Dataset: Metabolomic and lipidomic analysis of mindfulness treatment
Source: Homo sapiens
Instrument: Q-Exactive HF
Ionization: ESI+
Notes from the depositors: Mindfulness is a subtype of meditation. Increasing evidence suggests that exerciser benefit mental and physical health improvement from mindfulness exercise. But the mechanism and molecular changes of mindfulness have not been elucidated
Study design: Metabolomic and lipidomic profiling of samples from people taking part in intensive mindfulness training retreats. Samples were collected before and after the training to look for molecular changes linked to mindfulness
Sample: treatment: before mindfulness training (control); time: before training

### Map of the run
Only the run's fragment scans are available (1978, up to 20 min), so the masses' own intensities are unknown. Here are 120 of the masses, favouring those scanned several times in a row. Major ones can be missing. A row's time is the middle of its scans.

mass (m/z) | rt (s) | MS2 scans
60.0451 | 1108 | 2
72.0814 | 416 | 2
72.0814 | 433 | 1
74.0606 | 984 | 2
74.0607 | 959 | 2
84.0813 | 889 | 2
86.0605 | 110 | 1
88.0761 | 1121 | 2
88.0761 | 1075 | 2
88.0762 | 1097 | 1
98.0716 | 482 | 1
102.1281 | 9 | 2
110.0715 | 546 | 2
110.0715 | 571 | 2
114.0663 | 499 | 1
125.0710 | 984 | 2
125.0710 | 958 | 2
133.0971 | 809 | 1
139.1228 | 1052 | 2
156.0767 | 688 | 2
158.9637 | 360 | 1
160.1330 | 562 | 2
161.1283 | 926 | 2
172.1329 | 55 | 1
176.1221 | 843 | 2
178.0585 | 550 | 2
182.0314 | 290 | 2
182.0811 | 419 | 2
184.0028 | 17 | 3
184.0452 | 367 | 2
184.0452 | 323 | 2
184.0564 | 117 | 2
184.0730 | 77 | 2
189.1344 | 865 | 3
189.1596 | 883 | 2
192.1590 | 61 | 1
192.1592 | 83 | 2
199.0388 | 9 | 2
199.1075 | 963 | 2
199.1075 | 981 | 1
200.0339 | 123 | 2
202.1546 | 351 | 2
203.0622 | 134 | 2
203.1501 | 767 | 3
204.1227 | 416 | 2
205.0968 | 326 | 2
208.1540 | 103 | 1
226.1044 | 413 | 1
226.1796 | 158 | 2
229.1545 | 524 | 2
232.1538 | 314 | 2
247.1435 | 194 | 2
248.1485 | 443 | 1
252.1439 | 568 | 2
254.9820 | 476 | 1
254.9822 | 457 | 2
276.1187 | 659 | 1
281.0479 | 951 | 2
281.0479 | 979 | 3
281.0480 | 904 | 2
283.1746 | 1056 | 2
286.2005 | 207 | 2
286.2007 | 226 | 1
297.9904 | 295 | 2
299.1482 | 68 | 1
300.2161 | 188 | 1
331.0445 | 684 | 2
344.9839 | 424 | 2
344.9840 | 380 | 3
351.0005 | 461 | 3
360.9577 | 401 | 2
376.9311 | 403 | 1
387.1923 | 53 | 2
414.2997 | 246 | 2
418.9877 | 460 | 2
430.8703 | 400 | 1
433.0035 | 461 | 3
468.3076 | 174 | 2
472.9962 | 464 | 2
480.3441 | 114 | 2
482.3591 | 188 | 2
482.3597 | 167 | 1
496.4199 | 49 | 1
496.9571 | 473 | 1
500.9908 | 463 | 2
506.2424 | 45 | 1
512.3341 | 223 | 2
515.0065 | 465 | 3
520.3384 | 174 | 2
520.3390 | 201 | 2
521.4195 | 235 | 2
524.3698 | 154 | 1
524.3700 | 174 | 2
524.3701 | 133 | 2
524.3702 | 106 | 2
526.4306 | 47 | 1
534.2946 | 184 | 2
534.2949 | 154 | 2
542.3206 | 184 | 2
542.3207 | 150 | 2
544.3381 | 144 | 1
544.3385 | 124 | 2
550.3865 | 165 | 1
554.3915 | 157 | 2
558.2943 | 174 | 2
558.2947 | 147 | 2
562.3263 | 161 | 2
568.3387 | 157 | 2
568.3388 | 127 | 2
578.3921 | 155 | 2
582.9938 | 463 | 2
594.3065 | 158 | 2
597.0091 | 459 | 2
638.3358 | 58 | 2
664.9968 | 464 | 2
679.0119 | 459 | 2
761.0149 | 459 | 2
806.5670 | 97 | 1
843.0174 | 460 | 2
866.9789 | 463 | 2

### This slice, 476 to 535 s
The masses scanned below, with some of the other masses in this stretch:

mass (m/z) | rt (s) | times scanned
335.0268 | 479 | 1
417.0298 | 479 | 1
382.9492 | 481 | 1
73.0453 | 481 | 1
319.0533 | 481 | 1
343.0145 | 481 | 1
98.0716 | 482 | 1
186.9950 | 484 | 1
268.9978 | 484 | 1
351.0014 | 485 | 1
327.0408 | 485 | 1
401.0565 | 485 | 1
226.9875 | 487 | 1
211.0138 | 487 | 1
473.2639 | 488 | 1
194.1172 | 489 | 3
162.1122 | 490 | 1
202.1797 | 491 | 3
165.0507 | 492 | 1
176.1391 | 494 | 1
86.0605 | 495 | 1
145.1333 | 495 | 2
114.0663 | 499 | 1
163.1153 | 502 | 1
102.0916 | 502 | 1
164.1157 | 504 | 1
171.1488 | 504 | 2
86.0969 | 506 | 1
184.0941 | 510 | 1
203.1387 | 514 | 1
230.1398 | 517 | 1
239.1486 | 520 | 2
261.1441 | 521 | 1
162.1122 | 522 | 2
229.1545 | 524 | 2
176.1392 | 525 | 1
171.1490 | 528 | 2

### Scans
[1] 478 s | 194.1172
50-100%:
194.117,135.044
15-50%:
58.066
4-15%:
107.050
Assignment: Tentatively (4-carboxyphenyl)methyl-trimethylazanium, C[N+](C)(C)Cc1ccc(C(=O)O)cc1 (C11H16NO2, [M]+).
Candidates for C11H16NO2 [M]+, with the chance of each:
- (4-carboxyphenyl)methyl-trimethylazanium, C[N+](C)(C)Cc1ccc(C(=O)O)cc1 (0.58)
- (3-carboxyphenyl)methyl-trimethylazanium, C[N+](C)(C)Cc1cccc(C(=O)O)c1 (0.06)
- not listed (0.36)
Peak assignments:
- 58.066: C3H8N+
- 107.050: C7H7O+
- 135.044: C8H7O2+
- 194.117: precursor

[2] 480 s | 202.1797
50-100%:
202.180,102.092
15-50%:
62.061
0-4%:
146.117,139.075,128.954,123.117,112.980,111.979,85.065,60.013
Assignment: [M+H]+ of C11H23NO2; a weak lead is 4-Hydroxy-1-(2-hydroxyethyl)-2,2,6,6-tetramethylpiperidine, CC1(C)CC(O)CC(C)(C)N1CCO or something close to it.
Candidates for C11H23NO2 [M+H]+, with the chance of each:
- 4-Hydroxy-1-(2-hydroxyethyl)-2,2,6,6-tetramethylpiperidine, CC1(C)CC(O)CC(C)(C)N1CCO (0.39)
- 1-(2-hydroxyethyl)-2,2,5,6-tetramethylpiperidin-4-ol, CC1C(O)CC(C)(C)N(CCO)C1C (0.04)
- 1-(2-hydroxyethyl)-2,2,5,5-tetramethylpiperidin-4-ol, CC1(C)CN(CCO)C(C)(C)CC1O (0.04)
- not listed (0.53)
Peak assignments:
- 62.061: C2H8NO+
- 85.065: C5H9O+
- 102.092: C5H12NO+
- 123.117: C9H15+
- 202.180: precursor

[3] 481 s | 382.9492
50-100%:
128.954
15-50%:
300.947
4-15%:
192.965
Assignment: Reads as inorganic or metal-containing ion.

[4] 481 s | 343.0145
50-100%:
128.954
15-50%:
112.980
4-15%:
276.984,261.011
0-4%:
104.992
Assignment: Reads as inorganic or metal-containing ion.

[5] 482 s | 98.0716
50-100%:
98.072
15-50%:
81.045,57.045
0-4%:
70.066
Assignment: The ion is C4H8N3+.
Peak assignments:
- 57.045: C2H5N2+
- 81.045: C4H5N2+
- 98.072: precursor

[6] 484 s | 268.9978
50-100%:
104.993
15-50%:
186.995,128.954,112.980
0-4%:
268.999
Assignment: Likely salt cluster ion: C6H9O6Na4+.

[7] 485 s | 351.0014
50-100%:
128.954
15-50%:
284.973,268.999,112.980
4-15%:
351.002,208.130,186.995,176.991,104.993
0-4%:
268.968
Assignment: Likely salt cluster ion: C8H12O8Na5+. A better scan would help confirm this.

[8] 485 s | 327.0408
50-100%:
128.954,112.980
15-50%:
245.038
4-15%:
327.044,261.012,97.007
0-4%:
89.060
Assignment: Reads as inorganic or metal-containing ion.

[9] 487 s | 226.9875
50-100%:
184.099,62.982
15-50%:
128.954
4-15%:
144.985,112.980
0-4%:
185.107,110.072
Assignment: Reads as inorganic or metal-containing ion.

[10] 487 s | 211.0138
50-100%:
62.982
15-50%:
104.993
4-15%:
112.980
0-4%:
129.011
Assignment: Reads as inorganic or metal-containing ion.

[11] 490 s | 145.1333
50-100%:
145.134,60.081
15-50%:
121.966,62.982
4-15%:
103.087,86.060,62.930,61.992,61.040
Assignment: [M+H]+ of C7H16N2O; a weak lead is 1,3-Dipropan-2-ylurea, CC(C)NC(=O)NC(C)C or something close to it. Likely class: Organic carbonic acids and derivatives.
Candidates for C7H16N2O [M+H]+, with the chance of each:
- 1,3-Dipropan-2-ylurea, CC(C)NC(=O)NC(C)C (0.49)
- not listed (0.51)
Peak assignments:
- 60.081: C3H10N+
- 86.060: C4H8NO+
- 103.087: C4H11N2O+
- 145.134: precursor

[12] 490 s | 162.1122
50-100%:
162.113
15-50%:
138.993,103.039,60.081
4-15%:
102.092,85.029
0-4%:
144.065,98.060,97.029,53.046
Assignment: The ion is C7H16NO3+.
Peak assignments:
- 60.081: C3H10N+
- 85.029: C4H5O2+
- 98.060: C5H8NO+
- 102.092: C5H12NO+
- 103.039: C4H7O3+
- 162.113: precursor

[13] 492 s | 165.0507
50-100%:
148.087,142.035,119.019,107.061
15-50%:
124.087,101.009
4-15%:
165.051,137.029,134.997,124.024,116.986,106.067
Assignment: Likely magnesium adduct ion: MgC6H9N2O2+.

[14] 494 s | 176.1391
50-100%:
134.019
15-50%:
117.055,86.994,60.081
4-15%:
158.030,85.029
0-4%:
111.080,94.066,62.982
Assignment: Fragments with one fitting formula: 60.081 C3H10N+. Formula: undetermined. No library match.

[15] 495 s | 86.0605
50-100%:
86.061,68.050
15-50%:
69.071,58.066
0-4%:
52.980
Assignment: The ion is C4H8NO+.
Candidates for C4H7NO [M+H]+, with the chance of each:
- 2-Pyrrolidinone, OC1=NCCC1 (0.14)
- 2-iminobutanal, CCC(=N)C=O (0.12)
- 1-(aziridin-2-yl)ethanone, CC(=O)C1CN1 (0.04)
- not listed (0.70)
Peak assignments:
- 58.066: C3H8N+
- 68.050: C4H6N+
- 86.061: precursor

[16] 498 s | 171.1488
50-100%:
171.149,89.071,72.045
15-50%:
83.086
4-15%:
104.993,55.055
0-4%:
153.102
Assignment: Ion C9H19N2O+, likely [M+H]+ of C9H18N2O; structure open.
Candidates for C9H18N2O [M+H]+, with the chance of each:
- 3-Cyclohexyl-1,1-dimethylurea, CN(C)C(=O)NC1CCCCC1 (0.28)
- not listed (0.72)
Peak assignments:
- 55.055: C4H7+
- 72.045: C3H6NO+
- 83.086: C6H11+
- 89.071: C3H9N2O+
- 171.149: precursor

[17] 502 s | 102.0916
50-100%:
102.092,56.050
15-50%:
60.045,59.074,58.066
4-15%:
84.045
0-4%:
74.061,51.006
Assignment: The ion is C5H12NO+. Possibly formed in the source.
Peak assignments:
- 56.050: C3H6N+
- 58.066: C3H8N+
- 60.045: C2H6NO+
- 74.061: C3H8NO+
- 102.092: precursor

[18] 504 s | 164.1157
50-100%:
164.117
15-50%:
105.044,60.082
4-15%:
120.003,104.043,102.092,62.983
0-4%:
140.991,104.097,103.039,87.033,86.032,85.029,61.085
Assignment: Losses from the precursor: C3H9N to 105.044. Fragments with one fitting formula: 102.092 C5H12NO+, 60.082 C3H10N+. Formula: undetermined. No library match.

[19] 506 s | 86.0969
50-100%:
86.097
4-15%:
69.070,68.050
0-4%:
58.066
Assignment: The ion is C5H12N+.
Candidates for C5H11N [M+H]+, with the chance of each:
- Piperidine, C1CCNCC1 (0.27)
- 3-methylbutan-1-imine, CC(C)CC=N (0.06)
- not listed (0.67)
Peak assignments:
- 58.066: C3H8N+
- 69.070: C5H9+
- 86.097: precursor

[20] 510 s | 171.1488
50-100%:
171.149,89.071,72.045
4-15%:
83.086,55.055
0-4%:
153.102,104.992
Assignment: Ion C9H19N2O+, likely [M+H]+ of C9H18N2O; structure open.
Candidates for C9H18N2O [M+H]+, with the chance of each:
- 3-Cyclohexyl-1,1-dimethylurea, CN(C)C(=O)NC1CCCCC1 (0.28)
- not listed (0.72)
Peak assignments:
- 55.055: C4H7+
- 72.045: C3H6NO+
- 83.086: C6H11+
- 89.071: C3H9N2O+
- 171.149: precursor

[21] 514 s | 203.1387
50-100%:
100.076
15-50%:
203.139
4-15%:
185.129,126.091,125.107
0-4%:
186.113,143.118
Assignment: The ion is C9H19N2O3+.
Peak assignments:
- 100.076: C5H10NO+
- 125.107: C7H13N2+
- 126.091: C7H12NO+
- 185.129: C9H17N2O2+
- 203.139: precursor

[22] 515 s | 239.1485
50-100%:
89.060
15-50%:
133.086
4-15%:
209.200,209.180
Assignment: Tentatively pentaethylene glycol, OCCOCCOCCOCCOCCO (C10H22O6, [M+H]+).
Candidates for C10H22O6 [M+H]+, with the chance of each:
- pentaethylene glycol, OCCOCCOCCOCCOCCO (0.65)
- not listed (0.35)
Peak assignments:
- 89.060: C4H9O2+
- 133.086: C6H13O3+

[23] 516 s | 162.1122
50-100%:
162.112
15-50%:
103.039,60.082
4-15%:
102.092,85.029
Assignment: The ion is C7H16NO3+.
Peak assignments:
- 60.082: C3H10N+
- 85.029: C4H5O2+
- 102.092: C5H12NO+
- 103.039: C4H7O3+
- 162.112: precursor

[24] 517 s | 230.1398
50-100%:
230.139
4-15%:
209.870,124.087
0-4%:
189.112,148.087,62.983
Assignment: Tentative composition C12H16N5+.
Peak assignments:
- 124.087: C6H10N3+
- 148.087: C8H10N3+
- 230.139: precursor

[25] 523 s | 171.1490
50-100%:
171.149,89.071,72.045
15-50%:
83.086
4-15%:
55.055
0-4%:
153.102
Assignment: Ion C9H19N2O+, likely [M+H]+ of C9H18N2O; structure open.
Candidates for C9H18N2O [M+H]+, with the chance of each:
- 3-Cyclohexyl-1,1-dimethylurea, CN(C)C(=O)NC1CCCCC1 (0.28)
- not listed (0.72)
Peak assignments:
- 55.055: C4H7+
- 72.045: C3H6NO+
- 83.086: C6H11+
- 89.071: C3H9N2O+
- 171.149: precursor

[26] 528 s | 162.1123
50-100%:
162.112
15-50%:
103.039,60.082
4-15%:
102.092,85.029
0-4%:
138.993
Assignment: The ion is C7H16NO3+.
Peak assignments:
- 60.082: C3H10N+
- 85.029: C4H5O2+
- 102.092: C5H12NO+
- 103.039: C4H7O3+
- 162.112: precursor

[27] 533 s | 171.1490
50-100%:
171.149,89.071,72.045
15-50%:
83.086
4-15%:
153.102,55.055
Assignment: Ion C9H19N2O+, likely [M+H]+ of C9H18N2O; structure open.
Candidates for C9H18N2O [M+H]+, with the chance of each:
- 3-Cyclohexyl-1,1-dimethylurea, CN(C)C(=O)NC1CCCCC1 (0.28)
- not listed (0.72)
Peak assignments:
- 55.055: C4H7+
- 72.045: C3H6NO+
- 83.086: C6H11+
- 89.071: C3H9N2O+
- 171.149: precursor

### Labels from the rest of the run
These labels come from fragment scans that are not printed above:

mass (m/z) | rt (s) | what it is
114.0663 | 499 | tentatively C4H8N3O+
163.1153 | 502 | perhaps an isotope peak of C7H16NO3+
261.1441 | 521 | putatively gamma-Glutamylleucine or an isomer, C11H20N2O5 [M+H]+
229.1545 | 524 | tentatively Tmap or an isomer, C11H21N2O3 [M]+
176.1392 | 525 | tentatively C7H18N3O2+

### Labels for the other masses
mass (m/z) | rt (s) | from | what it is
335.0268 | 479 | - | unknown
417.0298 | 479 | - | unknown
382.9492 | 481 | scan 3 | probably an inorganic or metal-containing ion
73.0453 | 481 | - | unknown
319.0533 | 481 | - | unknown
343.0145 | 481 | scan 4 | probably an inorganic or metal-containing ion
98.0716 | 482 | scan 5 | C4H8N3+
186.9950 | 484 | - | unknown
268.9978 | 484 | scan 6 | probably a salt cluster ion
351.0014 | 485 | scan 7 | probably a salt cluster ion
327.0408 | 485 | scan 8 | probably an inorganic or metal-containing ion
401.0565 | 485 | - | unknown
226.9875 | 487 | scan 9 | probably an inorganic or metal-containing ion
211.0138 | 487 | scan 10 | probably an inorganic or metal-containing ion
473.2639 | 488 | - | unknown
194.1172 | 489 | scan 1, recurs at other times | tentatively (4-carboxyphenyl)methyl-trimethylazanium, C11H16NO2 [M]+, usually a lab contaminant (perhaps background, or a peak's tail)
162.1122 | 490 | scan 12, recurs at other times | C7H16NO3+ (perhaps background, or a peak's tail)
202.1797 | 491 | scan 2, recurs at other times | tentatively 4-Hydroxy-1-(2-hydroxyethyl)-2,2,6,6-tetramethylpiperidine or an isomer, C11H23NO2 [M+H]+, usually a lab contaminant (perhaps background, or a peak's tail)
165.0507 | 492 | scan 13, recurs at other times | probably a magnesium adduct ion (perhaps background, or a peak's tail)
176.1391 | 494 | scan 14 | unknown
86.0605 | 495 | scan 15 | C4H8NO+
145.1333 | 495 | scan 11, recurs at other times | tentatively 1,3-Dipropan-2-ylurea or an isomer, C7H16N2O [M+H]+, usually a lab contaminant (perhaps background, or a peak's tail)
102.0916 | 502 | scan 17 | C5H12NO+
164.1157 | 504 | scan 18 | unknown
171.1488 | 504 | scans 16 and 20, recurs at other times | probably C9H18N2O [M+H]+ (perhaps background, or a peak's tail)
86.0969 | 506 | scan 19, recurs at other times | C5H12N+ (perhaps background, or a peak's tail)
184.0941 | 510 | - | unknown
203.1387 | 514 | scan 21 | C9H19N2O3+
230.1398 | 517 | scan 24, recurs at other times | tentatively C12H16N5+ (perhaps background, or a peak's tail)
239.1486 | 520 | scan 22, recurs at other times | tentatively pentaethylene glycol, C10H22O6 [M+H]+, usually a lab contaminant (perhaps background, or a peak's tail)
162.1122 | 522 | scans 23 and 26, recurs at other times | C7H16NO3+ (perhaps background, or a peak's tail)
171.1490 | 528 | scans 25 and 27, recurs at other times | probably C9H18N2O [M+H]+ (perhaps background, or a peak's tail)